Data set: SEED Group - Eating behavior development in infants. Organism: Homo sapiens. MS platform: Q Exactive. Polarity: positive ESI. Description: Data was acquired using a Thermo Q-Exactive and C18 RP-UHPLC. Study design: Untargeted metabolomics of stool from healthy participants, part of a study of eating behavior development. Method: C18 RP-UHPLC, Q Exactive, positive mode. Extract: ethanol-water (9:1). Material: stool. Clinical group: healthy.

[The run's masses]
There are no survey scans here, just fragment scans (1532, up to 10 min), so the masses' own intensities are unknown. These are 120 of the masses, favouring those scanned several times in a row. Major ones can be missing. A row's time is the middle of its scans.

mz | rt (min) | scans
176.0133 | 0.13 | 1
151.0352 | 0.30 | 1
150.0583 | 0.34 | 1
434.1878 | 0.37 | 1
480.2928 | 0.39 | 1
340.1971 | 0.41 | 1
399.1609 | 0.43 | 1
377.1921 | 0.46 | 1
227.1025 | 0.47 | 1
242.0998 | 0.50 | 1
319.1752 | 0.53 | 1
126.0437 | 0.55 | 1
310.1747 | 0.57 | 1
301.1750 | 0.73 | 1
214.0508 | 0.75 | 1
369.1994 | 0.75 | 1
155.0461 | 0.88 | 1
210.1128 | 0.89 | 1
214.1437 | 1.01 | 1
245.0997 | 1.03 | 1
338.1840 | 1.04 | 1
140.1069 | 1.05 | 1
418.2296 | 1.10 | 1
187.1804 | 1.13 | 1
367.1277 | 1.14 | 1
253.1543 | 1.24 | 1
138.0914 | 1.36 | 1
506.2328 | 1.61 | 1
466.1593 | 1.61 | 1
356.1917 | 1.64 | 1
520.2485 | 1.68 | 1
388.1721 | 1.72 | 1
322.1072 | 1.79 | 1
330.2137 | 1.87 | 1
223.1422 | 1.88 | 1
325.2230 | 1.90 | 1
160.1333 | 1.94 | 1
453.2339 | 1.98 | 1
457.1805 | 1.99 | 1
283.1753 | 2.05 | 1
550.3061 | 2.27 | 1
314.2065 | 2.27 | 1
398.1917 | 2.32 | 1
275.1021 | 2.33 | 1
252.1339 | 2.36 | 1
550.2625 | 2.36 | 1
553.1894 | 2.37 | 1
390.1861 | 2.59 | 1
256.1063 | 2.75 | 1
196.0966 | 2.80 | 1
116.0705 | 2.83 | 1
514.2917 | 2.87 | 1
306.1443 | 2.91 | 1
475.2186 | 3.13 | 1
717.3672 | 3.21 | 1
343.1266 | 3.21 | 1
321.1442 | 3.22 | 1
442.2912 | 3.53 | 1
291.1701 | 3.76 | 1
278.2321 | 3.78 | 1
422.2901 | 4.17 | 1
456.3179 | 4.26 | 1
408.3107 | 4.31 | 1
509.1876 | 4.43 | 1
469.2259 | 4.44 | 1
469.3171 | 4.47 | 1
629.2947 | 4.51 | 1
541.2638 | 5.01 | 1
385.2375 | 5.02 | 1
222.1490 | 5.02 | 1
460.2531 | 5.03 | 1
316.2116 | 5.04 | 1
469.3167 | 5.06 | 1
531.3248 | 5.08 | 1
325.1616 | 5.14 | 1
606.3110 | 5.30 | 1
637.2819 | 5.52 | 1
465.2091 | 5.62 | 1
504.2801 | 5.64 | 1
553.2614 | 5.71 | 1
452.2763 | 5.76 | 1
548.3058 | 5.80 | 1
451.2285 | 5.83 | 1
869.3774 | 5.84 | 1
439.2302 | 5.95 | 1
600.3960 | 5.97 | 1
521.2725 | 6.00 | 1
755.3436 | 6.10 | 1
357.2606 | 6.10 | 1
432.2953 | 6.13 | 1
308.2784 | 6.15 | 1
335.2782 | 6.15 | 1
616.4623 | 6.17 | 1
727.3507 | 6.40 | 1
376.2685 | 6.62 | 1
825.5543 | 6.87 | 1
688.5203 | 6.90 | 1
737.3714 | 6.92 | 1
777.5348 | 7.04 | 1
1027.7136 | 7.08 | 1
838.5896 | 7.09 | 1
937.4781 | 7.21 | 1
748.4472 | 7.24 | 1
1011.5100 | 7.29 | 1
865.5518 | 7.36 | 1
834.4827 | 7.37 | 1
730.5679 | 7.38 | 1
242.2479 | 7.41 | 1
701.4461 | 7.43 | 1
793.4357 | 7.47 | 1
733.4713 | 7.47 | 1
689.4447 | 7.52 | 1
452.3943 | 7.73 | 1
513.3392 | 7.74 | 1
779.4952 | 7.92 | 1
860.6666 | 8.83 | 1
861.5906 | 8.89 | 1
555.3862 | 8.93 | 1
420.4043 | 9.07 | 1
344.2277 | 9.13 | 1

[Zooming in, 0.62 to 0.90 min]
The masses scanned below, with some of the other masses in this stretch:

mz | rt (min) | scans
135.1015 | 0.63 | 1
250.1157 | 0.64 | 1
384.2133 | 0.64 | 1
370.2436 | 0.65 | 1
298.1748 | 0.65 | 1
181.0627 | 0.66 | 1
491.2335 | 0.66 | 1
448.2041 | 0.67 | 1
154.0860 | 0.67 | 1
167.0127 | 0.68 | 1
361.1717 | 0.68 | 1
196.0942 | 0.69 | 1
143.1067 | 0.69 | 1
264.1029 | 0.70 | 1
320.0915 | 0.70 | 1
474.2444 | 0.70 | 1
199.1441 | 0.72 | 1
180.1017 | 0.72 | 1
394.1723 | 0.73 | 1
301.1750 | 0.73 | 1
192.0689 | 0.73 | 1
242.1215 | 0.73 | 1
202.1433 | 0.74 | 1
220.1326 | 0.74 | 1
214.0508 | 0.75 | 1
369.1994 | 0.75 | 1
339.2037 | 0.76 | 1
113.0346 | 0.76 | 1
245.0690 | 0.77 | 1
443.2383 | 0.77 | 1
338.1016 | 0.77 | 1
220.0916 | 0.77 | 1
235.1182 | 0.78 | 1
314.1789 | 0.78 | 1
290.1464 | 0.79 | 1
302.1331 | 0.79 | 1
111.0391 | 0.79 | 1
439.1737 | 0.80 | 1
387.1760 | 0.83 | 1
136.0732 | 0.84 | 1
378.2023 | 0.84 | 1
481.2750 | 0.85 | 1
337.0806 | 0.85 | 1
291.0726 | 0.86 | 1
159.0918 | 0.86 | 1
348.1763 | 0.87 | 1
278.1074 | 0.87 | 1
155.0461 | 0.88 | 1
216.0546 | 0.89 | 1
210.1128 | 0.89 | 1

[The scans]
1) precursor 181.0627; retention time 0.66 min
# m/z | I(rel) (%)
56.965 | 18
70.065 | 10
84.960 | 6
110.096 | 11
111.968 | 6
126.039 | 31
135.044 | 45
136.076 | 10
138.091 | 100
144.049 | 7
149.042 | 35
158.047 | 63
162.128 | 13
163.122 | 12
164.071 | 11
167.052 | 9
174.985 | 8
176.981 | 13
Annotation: Tentative composition C11H10NaO+. Another ion of the same compound would help confirm this. Much of the strong signal is not assigned to this ion.

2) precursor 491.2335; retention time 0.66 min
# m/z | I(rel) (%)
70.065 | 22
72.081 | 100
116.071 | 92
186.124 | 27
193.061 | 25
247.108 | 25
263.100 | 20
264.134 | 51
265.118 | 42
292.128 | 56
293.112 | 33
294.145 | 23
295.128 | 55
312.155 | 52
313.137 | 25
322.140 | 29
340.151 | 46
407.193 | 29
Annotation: Tentative composition C20H35N4O10+. Estimated probability 0.59.
Annotated peaks: 340.151 C15H22N3O6+ loss of C5H13NO4; 312.155 C14H22N3O5+ loss of C6H13NO5; 295.128 C14H19N2O5+ loss of C6H16N2O5; 294.145 C14H20N3O4+ loss of C6H15NO6; 265.118 C13H17N2O4+; 264.134 C13H18N3O3+; 247.108 C13H15N2O3+; 193.061 C9H9N2O3+; 186.124 C8H16N3O2+; 116.071 C5H10NO2+; 72.081 C4H10N+; 70.065 C4H8N+
Chance of each structure for C20H34N4O10 [M+H]+: CC(C)C(NC(=O)C(CC(N)=O)NCC(=O)C(O)C(O)C(O)CO)C(=O)N1CCCC1C(=O)O (in silico): 0.15; none of these: 0.85

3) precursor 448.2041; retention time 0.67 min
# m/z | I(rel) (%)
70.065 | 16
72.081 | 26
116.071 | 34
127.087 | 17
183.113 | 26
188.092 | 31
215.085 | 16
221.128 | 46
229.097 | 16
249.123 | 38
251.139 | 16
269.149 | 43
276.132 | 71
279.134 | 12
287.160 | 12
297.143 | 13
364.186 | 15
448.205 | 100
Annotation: Ranked ion formulas (unconfirmed): C17H30N5O9+, score 0.30. By mass alone: 127.087 C6H11N2O+, 116.071 C5H10NO2+, 72.081 C4H10N+, 70.065 C4H8N+.

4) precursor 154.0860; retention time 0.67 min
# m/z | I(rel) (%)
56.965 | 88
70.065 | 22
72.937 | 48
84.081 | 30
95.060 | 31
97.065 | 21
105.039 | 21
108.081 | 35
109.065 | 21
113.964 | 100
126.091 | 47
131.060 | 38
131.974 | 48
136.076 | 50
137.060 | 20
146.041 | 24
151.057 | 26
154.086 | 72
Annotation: The ion is C8H12NO2+.

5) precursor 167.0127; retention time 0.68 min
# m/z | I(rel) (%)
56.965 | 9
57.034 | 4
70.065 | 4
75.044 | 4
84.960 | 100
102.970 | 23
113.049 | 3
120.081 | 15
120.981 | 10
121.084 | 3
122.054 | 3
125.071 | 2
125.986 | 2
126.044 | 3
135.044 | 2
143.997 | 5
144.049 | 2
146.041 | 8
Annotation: Probably not a sample metabolite as such: calcium adduct ion, CaC5H7N2O2+. Estimated probability 0.86.

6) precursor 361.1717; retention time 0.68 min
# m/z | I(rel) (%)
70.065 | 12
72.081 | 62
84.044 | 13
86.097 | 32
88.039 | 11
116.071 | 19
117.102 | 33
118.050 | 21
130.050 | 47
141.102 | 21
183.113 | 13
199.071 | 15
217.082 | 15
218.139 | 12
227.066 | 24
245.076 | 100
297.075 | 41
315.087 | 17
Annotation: Likely formula C14H24N4O7 ([M+H]+, ion C14H25N4O7+). Estimated probability 0.92.
Annotated peaks: 245.076 C9H13N2O6+ loss of C5H12N2O; 227.066 C9H11N2O5+ loss of C5H14N2O2; 218.139 C10H20NO4+ loss of C4H5N3O3; 217.082 C8H13N2O5+ loss of C6H12N2O2; 199.071 C8H11N2O4+ loss of C6H14N2O3; 183.113 C9H15N2O2+ loss of C5H10N2O5; 141.102 C7H13N2O+; 130.050 C5H8NO3+; 118.050 C4H8NO3+; 117.102 C5H13N2O+; 116.071 C5H10NO2+; 88.039 C3H6NO2+; 86.097 C5H12N+; 84.044 C4H6NO+; 72.081 C4H10N+; 70.065 C4H8N+

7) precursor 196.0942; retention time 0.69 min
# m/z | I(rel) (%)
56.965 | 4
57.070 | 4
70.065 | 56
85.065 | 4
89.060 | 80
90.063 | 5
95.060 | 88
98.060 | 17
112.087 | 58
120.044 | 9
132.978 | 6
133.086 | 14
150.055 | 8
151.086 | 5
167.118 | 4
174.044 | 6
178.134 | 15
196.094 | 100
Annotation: The ion is C8H15NNaO3+. Another ion of the same compound would help confirm this.

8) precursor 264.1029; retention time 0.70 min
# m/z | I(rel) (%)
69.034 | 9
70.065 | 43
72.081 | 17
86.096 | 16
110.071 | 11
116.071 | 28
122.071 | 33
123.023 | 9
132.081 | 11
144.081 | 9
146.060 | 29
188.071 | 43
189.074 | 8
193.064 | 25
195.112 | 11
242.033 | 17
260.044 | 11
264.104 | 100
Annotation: By mass alone: 144.081 C10H10N+, 132.081 C9H10N+, 122.071 C6H8N3+, 116.071 C5H10NO2+, 110.071 C5H8N3+, 86.096 C5H12N+, 72.081 C4H10N+, 70.065 C4H8N+, 69.034 C4H5O+.

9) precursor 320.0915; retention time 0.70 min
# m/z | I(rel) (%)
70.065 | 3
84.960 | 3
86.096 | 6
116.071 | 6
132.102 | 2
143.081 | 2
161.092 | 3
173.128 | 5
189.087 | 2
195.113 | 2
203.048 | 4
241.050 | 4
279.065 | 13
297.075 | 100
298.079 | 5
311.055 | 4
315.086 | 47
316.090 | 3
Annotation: By mass alone: 116.071 C5H10NO2+, 86.096 C5H12N+.

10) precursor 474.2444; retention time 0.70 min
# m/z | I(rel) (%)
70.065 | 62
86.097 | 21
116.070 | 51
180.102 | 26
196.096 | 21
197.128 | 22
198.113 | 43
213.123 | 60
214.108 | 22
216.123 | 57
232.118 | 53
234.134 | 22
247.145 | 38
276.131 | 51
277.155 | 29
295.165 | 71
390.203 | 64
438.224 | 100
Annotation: Likely formula C21H35N3O9 ([M+H]+, ion C21H36N3O9+). Estimated probability 0.83.
Annotated peaks: 438.224 C21H32N3O7+ loss of 2 H2O; 390.203 C20H28N3O5+; 295.165 C15H23N2O4+ loss of C6H13NO5; 277.155 C15H21N2O3+ loss of C6H15NO6; 247.145 C14H19N2O2+; 234.134 C10H20NO5+; 232.118 C10H18NO5+; 216.123 C10H18NO4+; 214.108 C10H16NO4+; 213.123 C10H17N2O3+; 198.113 C10H16NO3+; 197.128 C10H17N2O2+; 196.096 C10H14NO3+; 180.102 C10H14NO2+; 116.070 C5H10NO2+; 86.097 C5H12N+; 70.065 C4H8N+
Chance of each structure for C21H35N3O9 [M+H]+: CC(C)C(NCC(=O)C(O)C(O)C(O)CO)C(=O)N1CCCC1C(=O)N1CCCC1C(=O)O (in silico): 0.21; none of these: 0.79

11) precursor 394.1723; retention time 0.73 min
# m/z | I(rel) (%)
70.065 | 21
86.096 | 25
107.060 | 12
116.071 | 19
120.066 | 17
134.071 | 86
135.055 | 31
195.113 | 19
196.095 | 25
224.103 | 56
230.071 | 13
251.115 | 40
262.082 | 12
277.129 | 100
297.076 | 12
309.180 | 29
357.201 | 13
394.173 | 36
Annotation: Ranked ion formulas (unconfirmed): C17H24N5O6+, score 0.61. If right, neutral C17H23N5O6, [M+H]+. If C17H24N5O6+: assigned product ions: 277.129 C13H17N4O3+, 262.082 C12H12N3O4+, 251.115 C11H15N4O3+, 230.071 C15H8N3+, 224.103 C10H14N3O3+, 195.113 C10H15N2O2+, 135.055 C7H7N2O+, 134.071 C7H8N3+, 120.066 C4H10NO3+, 116.071 C5H10NO2+, 107.060 C6H7N2+, 86.096 C5H12N+, 70.065 C4H8N+.

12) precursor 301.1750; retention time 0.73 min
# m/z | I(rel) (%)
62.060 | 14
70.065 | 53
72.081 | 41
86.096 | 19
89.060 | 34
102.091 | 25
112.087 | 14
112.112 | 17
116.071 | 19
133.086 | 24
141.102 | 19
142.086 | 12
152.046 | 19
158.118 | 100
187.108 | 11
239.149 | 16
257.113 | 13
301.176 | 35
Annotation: Likely formula C14H24N2O5 ([M+H]+, ion C14H25N2O5+). Estimated probability 0.93.
Annotated peaks: 301.176 precursor; 257.113 C11H17N2O5+ loss of C3H8; 187.108 C8H15N2O3+ loss of C6H10O2; 158.118 C8H16NO2+ loss of C6H9NO3; 142.086 C7H12NO2+ loss of C7H13NO3; 141.102 C7H13N2O+ loss of C7H12O4; 116.071 C5H10NO2+ loss of C9H15NO3; 112.112 C7H14N+ loss of C7H11NO5; 102.091 C5H12NO+ loss of C9H13NO4; 89.060 C4H9O2+; 86.096 C5H12N+; 72.081 C4H10N+; 70.065 C4H8N+; 62.060 C2H8NO+

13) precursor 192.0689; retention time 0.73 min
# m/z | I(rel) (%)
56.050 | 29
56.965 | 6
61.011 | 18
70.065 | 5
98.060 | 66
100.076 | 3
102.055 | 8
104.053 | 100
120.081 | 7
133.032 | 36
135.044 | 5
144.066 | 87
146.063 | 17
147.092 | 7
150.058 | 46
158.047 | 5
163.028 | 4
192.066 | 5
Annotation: Neutral formula C7H13NO3S ([M+H]+); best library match N-acetyl-dl-methionine, SMILES N(C(C)=O)C(CCSC)C(=O)O. Ambiguous: CCCC(=O)NC(CS)C(=O)O fits too.
Annotated peaks: 150.058 C5H12NO2S+ loss of C2H2O; 146.063 C6H12NOS+ loss of CH2O2; 144.066 C6H10NO3+ loss of CH4S; 133.032 C5H9O2S+ loss of C2H5NO; 104.053 C4H10NS+ loss of C3H4O3; 102.055 C4H8NO2+ loss of C3H6OS; 98.060 C5H8NO+ loss of C2H6O2S; 61.011 C2H5S+ loss of C5H9NO3; 56.050 C3H6N+ loss of C4H8O3S

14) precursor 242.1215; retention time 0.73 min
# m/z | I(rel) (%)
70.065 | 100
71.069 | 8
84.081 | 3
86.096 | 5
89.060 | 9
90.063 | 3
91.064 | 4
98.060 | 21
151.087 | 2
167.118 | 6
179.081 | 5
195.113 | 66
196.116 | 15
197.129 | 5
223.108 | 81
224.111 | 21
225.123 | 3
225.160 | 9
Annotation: By mass alone: 167.118 C9H15N2O+, 98.060 C5H8NO+, 89.060 C4H9O2+, 70.065 C4H8N+.

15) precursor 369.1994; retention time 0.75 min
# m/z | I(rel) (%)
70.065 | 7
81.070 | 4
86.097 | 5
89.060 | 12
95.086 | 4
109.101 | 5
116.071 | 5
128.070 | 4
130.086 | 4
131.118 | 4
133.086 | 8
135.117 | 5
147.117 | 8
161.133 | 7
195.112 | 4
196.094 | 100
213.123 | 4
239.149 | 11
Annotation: Tentative composition C16H30N2NaO6+. Another ion of the same compound would help confirm this. Estimated probability 0.70.
Annotated peaks: 239.149 C10H23O6+ loss of C6H7N2Na; 213.123 C10H17N2O3+ loss of C6H13NaO3; 196.094 C8H15NNaO3+ loss of C8H15NO3; 195.112 C10H15N2O2+; 161.133 C12H17+; 147.117 C11H15+; 135.117 C10H15+; 131.118 C6H15N2O+; 116.071 C5H10NO2+; 109.101 C8H13+; 95.086 C7H11+; 89.060 C4H9O2+; 86.097 C5H12N+; 81.070 C6H9+; 70.065 C4H8N+

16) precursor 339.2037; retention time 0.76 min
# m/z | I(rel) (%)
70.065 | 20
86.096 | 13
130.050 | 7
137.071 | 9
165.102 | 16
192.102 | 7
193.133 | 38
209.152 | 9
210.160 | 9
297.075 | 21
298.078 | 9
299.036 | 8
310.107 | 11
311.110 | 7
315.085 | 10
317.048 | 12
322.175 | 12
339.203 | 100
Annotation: Precursor loses C5H7NO3 to 210.160. By mass alone: 165.102 C9H13N2O+, 137.071 C7H9N2O+, 130.050 C5H8NO3+, 86.096 C5H12N+, 70.065 C4H8N+.

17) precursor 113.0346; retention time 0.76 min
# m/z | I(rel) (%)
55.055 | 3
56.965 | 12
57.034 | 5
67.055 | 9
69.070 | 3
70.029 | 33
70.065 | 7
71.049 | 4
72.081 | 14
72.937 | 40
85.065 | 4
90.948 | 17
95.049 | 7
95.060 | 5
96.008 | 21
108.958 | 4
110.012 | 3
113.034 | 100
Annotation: The ion is C4H5N2O2+.

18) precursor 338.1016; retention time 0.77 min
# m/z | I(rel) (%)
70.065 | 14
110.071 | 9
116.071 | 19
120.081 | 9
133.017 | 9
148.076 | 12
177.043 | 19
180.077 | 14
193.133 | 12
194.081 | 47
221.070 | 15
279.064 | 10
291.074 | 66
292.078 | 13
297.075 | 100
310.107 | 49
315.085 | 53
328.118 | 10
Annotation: Tentative composition C19H16NO5+. A better scan would help confirm this.

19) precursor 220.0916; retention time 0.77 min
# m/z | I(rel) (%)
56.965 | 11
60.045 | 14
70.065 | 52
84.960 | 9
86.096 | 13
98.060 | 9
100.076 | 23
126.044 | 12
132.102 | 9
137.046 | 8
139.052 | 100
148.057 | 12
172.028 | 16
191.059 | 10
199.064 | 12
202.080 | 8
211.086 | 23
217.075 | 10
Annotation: By mass alone: 137.046 C5H5N4O+, 60.045 C2H6NO+.

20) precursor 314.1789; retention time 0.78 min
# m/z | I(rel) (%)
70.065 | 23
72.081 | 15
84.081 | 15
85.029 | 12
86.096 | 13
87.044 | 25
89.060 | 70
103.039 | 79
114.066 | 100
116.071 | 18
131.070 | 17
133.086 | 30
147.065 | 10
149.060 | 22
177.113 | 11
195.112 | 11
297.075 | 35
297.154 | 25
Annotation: Precursor loses NH3 to 297.154. By mass alone: 131.070 C6H11O3+, 116.071 C5H10NO2+, 114.066 C4H8N3O+, 103.039 C4H7O3+, 89.060 C4H9O2+, 87.044 C4H7O2+, 86.096 C5H12N+, 85.029 C4H5O2+, 84.081 C5H10N+, 72.081 C4H10N+, 70.065 C4H8N+.

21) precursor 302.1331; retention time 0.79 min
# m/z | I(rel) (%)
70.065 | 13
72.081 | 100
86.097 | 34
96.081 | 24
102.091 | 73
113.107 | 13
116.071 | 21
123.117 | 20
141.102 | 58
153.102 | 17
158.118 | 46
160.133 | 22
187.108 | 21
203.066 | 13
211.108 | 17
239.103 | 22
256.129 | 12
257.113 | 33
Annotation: Precursor loses CH3NO to 257.113. By mass alone: 160.133 C8H18NO2+, 158.118 C8H16NO2+, 153.102 C8H13N2O+, 141.102 C7H13N2O+, 123.117 C9H15+, 116.071 C5H10NO2+, 113.107 C6H13N2+, 102.091 C5H12NO+, 96.081 C6H10N+, 86.097 C5H12N+, 72.081 C4H10N+, 70.065 C4H8N+.

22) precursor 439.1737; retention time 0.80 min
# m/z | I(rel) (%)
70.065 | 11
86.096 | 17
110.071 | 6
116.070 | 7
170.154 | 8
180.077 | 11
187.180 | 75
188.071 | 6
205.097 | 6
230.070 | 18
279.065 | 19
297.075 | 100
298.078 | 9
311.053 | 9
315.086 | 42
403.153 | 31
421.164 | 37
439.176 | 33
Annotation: Ranked ion formulas (unconfirmed): C20H28ClN4O5+, score 0.21; C24H24N4NaO3+, score 0.11. Precursor loses H2O to 421.164, 2 H2O to 403.153. By mass alone: 116.070 C5H10NO2+, 110.071 C5H8N3+, 86.096 C5H12N+, 70.065 C4H8N+.

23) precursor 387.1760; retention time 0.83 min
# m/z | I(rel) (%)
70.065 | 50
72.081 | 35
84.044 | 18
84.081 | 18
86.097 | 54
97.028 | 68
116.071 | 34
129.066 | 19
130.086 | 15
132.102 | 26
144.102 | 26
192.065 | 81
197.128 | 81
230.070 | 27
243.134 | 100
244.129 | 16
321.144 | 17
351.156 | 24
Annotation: Tentative composition C17H27N2O8+. Estimated probability 0.64.
Annotated peaks: 351.156 C17H23N2O6+ loss of 2 H2O; 321.144 C16H21N2O5+; 243.134 C11H19N2O4+ loss of C6H8O4; 197.128 C10H17N2O2+ loss of C7H10O6; 192.065 C10H10NO3+ loss of C7H17NO5; 144.102 C7H14NO2+; 132.102 C6H14NO2+; 130.086 C6H12NO2+; 129.066 C5H9N2O2+; 116.071 C5H10NO2+; 97.028 C5H5O2+; 86.097 C5H12N+; 84.081 C5H10N+; 84.044 C4H6NO+; 72.081 C4H10N+; 70.065 C4H8N+

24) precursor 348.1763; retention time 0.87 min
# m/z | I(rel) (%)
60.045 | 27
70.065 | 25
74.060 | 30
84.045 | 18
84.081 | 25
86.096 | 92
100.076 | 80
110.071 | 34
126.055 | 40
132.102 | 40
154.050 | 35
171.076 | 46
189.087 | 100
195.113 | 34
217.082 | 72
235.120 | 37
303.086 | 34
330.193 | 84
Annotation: Tentative composition C14H26N3O7+. Estimated probability 0.71.
Annotated peaks: 235.120 C13H17NO3+•; 217.082 C8H13N2O5+ loss of C6H13NO2; 195.113 C10H15N2O2+ loss of C4H11NO5; 189.087 C7H13N2O4+ loss of C7H13NO3; 171.076 C7H11N2O3+ loss of C7H15NO4; 154.050 C7H8NO3+ loss of C7H18N2O4; 132.102 C6H14NO2+; 126.055 C6H8NO2+; 110.071 C5H8N3+; 100.076 C5H10NO+; 86.096 C5H12N+; 84.081 C5H10N+; 84.045 C4H6NO+; 74.060 C3H8NO+; 70.065 C4H8N+; 60.045 C2H6NO+
Chance of each structure for C14H25N3O7 [M+H]+: Ser-Glu-Ile, CCC(C)C(NC(=O)C(CCC(=O)O)NC(=O)C(N)CO)C(=O)O: 0.19; Ser-Glu-Leu, CC(C)CC(NC(=O)C(CCC(=O)O)NC(=O)C(N)CO)C(=O)O: 0.09; Ile-Glu-Ser, CCC(C)C(N)C(=O)NC(CCC(=O)O)C(=O)NC(CO)C(=O)O: 0.04; Thr-Asp-Ile, CCC(C)C(NC(=O)C(CC(=O)O)NC(=O)C(N)C(C)O)C(=O)O: 0.04; none of these: 0.64

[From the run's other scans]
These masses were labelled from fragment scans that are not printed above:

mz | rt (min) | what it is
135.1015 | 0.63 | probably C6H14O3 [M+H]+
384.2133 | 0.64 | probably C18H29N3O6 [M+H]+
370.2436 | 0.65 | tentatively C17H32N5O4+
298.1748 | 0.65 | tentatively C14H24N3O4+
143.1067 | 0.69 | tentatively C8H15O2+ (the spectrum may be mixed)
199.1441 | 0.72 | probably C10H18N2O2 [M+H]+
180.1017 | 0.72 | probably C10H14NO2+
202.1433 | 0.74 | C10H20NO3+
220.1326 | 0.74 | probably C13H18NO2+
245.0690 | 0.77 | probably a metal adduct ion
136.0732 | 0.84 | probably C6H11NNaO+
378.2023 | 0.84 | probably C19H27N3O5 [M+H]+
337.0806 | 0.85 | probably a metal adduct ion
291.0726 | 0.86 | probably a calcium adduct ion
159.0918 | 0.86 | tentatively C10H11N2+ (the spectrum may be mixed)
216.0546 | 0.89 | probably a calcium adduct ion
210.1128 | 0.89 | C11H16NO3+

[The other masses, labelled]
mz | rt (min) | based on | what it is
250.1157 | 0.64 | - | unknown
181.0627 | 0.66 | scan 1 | tentatively C11H10NaO+ (the spectrum may be mixed)
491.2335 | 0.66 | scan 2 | tentatively C20H35N4O10+
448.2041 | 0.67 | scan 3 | unknown
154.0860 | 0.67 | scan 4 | probably C8H12NO2+
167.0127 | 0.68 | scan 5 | probably a calcium adduct ion
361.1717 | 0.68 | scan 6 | probably C14H24N4O7 [M+H]+
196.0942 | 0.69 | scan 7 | probably C8H15NNaO3+
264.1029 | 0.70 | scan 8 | unknown
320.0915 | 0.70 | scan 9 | unknown
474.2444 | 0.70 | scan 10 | probably C21H35N3O9 [M+H]+
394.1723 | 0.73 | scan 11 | unknown
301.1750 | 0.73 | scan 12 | probably C14H24N2O5 [M+H]+
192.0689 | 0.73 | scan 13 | putatively N-acetyl-dl-methionine or an isomer, C7H13NO3S [M+H]+
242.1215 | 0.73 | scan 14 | unknown
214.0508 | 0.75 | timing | probably [M+Na]+ of the molecule that gives 192.0689 (putatively N-acetyl-dl-methionine or an isomer)
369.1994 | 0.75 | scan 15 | tentatively C16H30N2NaO6+
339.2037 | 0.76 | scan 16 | unknown
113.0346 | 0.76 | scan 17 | probably C4H5N2O2+
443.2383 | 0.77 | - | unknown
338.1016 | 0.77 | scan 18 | tentatively C19H16NO5+
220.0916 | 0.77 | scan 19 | unknown
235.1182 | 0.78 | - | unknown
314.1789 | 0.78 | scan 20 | unknown
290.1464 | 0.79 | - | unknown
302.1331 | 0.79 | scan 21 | unknown
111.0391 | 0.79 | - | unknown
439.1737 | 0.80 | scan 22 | unknown
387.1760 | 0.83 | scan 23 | tentatively C17H27N2O8+
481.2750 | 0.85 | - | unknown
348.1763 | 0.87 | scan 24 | tentatively C14H26N3O7+
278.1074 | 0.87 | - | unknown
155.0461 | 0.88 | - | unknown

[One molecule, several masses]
- At 0.73 min, 2 masses probably come from one molecule, putatively N-acetyl-dl-methionine or an isomer (C7H13NO3S): 192.0689 [M+H]+ and 214.0508 [M+Na]+.